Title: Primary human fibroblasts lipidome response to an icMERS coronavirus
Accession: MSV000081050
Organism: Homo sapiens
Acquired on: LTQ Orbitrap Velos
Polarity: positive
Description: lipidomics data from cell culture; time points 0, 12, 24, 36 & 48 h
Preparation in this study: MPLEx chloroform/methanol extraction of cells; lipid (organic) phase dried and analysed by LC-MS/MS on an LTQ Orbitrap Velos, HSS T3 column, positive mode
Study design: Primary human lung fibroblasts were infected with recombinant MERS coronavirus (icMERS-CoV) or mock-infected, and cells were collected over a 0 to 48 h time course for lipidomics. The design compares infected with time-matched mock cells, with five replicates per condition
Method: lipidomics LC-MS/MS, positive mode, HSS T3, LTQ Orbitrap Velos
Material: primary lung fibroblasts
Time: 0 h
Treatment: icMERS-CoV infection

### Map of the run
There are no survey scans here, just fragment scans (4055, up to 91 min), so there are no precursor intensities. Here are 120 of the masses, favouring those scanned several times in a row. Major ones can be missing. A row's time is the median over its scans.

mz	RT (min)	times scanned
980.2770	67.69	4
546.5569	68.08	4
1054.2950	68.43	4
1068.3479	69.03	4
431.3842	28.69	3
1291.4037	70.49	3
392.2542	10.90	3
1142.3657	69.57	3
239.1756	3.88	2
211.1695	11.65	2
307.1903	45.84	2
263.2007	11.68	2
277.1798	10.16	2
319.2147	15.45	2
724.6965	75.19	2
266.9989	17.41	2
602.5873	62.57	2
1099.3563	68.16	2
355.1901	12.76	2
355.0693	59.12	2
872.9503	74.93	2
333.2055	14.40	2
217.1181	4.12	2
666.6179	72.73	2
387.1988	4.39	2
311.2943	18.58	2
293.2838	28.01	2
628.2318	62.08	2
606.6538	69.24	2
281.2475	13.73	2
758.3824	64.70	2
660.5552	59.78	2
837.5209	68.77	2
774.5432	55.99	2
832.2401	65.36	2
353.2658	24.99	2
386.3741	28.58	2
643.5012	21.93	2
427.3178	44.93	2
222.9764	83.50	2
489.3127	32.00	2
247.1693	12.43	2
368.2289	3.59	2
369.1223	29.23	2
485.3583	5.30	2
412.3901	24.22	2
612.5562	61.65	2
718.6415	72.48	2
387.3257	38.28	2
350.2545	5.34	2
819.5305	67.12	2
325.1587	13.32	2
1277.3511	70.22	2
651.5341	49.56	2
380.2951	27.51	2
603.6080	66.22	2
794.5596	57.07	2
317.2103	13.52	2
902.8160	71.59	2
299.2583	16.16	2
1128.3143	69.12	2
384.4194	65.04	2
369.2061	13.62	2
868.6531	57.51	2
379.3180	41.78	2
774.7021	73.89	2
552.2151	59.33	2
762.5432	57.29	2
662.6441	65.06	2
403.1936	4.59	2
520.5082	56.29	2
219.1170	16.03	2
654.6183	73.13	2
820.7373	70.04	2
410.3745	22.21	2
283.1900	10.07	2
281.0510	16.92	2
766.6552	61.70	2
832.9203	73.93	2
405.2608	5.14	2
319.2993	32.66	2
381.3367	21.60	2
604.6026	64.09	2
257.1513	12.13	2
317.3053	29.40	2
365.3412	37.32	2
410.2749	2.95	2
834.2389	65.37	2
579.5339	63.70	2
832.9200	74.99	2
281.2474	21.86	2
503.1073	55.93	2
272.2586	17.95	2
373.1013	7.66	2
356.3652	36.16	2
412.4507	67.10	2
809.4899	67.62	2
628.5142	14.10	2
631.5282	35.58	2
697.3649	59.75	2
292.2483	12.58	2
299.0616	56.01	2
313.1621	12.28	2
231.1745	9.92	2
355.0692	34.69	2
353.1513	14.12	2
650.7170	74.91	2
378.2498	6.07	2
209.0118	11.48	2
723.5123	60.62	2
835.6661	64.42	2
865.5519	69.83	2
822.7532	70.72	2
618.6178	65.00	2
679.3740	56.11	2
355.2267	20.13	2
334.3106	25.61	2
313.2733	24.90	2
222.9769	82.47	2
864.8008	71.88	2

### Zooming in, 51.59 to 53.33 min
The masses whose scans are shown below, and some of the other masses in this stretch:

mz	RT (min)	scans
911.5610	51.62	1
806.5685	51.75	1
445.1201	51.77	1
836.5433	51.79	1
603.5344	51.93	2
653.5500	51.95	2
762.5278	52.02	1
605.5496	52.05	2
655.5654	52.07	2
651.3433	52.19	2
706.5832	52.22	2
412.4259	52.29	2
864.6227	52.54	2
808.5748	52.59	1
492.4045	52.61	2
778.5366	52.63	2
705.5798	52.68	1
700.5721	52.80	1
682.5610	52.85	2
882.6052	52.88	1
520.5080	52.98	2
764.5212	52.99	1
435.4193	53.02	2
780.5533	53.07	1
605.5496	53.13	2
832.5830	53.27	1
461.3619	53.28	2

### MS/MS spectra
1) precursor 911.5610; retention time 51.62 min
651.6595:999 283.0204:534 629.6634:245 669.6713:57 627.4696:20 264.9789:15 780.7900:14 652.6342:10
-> The ion is C47H85NaO13P+. A better scan would help confirm this. Much of the strong signal is not assigned to this ion.

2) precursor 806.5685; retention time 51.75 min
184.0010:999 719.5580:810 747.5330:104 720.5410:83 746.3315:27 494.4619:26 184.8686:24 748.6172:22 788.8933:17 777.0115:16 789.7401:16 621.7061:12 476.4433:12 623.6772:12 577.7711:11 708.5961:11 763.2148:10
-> Best ion formula, uncertain: C46H81NO8P+.
Peaks: 184.0010: C3H7NO6P+ | 747.5330: C44H76O7P+

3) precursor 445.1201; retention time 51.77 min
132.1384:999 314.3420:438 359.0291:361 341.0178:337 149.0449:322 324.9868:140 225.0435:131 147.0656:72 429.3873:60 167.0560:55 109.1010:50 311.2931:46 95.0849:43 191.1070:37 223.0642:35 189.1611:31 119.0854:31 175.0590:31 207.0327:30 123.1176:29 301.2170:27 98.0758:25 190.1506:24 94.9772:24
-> Likely siloxane background ion.

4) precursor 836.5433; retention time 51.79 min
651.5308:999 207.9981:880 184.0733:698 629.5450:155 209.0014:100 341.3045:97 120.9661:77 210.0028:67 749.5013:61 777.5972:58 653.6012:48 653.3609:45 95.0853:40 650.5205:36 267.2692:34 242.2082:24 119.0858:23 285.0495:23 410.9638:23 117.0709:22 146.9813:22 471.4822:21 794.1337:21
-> The ion is C46H79NO10P+.
Peaks: 95.0853: C7H11+ | 184.0733: C5H15NO4P+ | 341.3045: C21H41O3+

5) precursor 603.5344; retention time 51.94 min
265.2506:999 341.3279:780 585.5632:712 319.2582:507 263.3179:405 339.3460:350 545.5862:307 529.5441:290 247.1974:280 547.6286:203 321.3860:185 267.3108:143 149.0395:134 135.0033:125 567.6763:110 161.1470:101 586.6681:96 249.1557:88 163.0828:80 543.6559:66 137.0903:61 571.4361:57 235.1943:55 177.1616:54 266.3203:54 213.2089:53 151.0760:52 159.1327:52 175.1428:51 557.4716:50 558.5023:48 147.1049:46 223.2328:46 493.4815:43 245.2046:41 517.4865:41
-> The ion is C39H71O4+. A better scan would help confirm this.

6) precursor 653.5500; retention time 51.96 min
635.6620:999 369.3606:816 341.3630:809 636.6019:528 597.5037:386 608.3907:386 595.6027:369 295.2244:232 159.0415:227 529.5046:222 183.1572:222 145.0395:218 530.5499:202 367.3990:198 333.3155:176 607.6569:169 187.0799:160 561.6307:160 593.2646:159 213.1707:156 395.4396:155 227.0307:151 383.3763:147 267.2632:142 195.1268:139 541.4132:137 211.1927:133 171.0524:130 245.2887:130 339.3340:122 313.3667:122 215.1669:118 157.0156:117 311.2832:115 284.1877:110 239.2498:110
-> The ion is C43H73O4+. A better scan would help confirm this. Much of the strong signal is not assigned to this ion.

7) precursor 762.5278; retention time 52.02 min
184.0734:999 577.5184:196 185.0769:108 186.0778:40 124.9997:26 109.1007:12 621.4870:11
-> C40H77NO10P+; most likely C40H76NO10P as [M+H]+. No structure assigned. Class: Glycerophospholipids.
Peaks: 184.0734: C5H15NO4P+ | 577.5184: C37H69O4+

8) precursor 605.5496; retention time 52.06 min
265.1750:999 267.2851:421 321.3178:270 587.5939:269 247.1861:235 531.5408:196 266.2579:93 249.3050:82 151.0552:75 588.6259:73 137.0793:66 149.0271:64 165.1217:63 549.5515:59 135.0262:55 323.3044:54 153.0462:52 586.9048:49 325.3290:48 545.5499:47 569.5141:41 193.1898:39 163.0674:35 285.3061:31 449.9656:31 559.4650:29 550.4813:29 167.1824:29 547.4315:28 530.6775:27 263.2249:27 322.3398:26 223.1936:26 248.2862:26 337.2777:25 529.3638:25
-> The ion is C39H73O4+. A better scan would help confirm this.

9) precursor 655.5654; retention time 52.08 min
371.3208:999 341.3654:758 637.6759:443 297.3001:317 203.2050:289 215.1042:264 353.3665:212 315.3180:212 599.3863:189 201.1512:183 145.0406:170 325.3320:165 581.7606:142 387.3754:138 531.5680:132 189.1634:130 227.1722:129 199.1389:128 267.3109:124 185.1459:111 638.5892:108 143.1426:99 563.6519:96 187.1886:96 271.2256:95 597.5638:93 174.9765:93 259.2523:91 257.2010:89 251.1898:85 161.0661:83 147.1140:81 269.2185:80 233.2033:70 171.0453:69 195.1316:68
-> The ion is C43H75O4+. A better scan would help confirm this. Much of the strong signal is not assigned to this ion.

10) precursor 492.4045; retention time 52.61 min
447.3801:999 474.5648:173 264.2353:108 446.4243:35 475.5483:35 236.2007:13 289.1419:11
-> Best ion formula, uncertain: C30H54NO4+. A better scan would help confirm this.

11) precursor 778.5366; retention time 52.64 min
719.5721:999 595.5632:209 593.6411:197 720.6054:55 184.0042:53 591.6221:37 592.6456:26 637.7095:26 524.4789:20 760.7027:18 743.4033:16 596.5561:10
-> Best ion formula, uncertain: C42H78NNaO8P+. A better scan would help confirm this.

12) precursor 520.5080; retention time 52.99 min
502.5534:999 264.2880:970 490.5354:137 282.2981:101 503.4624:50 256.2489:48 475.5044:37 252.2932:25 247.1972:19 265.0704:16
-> The ion is C34H66NO2+. A better scan would help confirm this. Much of the strong signal is not assigned to this ion.

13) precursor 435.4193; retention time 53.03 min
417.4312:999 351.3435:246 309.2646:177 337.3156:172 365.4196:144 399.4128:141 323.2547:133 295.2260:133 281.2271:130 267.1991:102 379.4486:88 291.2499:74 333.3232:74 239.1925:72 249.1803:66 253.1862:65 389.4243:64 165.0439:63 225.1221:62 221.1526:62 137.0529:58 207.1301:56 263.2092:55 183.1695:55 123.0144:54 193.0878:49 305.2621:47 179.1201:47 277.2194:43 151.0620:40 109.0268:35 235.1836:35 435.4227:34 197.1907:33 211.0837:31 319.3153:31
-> The ion is C29H55O2+. A better scan would help confirm this. Much of the strong signal is not assigned to this ion.

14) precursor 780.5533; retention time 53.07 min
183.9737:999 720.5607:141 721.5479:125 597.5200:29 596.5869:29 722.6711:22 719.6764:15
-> Best ion formula, uncertain: C44H79NO8P+. Much of the strong signal is not assigned to this ion.

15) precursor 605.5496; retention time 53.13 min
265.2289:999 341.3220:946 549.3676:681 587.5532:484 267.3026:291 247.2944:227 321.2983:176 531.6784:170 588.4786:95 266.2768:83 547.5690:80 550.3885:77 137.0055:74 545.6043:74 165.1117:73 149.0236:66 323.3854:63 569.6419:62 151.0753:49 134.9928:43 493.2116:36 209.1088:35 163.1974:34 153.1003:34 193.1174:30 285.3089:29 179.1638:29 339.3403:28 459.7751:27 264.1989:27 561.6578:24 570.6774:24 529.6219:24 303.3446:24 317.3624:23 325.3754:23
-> The ion is C39H73O4+. A better scan would help confirm this. Much of the strong signal is not assigned to this ion.

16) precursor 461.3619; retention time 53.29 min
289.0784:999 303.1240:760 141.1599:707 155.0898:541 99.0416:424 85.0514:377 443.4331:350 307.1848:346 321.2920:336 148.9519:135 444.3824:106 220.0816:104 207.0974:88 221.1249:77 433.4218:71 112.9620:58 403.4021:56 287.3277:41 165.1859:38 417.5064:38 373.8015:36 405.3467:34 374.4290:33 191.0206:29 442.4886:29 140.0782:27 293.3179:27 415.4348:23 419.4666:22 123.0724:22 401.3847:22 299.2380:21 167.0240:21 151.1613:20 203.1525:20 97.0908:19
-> The ion is C29H49O4+. A better scan would help confirm this. Much of the strong signal is not assigned to this ion.

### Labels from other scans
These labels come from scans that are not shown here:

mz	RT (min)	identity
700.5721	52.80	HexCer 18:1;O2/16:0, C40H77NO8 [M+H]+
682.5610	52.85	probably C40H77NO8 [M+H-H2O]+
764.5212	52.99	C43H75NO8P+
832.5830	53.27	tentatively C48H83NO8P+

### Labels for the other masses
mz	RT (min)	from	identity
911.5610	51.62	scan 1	probably C47H85NaO13P+ (the spectrum may be mixed)
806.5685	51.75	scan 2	tentatively C46H81NO8P+
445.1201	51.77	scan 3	probably a siloxane background ion
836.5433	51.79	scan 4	C46H79NO10P+
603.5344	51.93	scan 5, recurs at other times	probably C39H71O4+ (perhaps background, or a peak's tail)
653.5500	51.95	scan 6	probably C43H73O4+ (the spectrum may be mixed)
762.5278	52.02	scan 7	probably C40H76NO10P [M+H]+
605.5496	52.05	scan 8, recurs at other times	probably C39H73O4+ (perhaps background, or a peak's tail)
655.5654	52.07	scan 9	probably C43H75O4+ (the spectrum may be mixed)
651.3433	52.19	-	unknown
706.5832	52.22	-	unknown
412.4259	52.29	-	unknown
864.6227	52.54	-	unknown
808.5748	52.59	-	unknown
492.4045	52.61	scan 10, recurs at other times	tentatively C30H54NO4+ (perhaps background, or a peak's tail)
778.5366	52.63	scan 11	tentatively C42H78NNaO8P+
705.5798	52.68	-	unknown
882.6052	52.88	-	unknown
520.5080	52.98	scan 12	probably C34H66NO2+ (the spectrum may be mixed)
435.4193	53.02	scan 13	probably C29H55O2+ (the spectrum may be mixed)
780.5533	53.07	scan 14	tentatively C44H79NO8P+ (the spectrum may be mixed)
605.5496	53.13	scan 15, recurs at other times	probably C39H73O4+ (the spectrum may be mixed) (perhaps background, or a peak's tail)
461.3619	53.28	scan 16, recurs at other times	probably C29H49O4+ (the spectrum may be mixed) (perhaps background, or a peak's tail)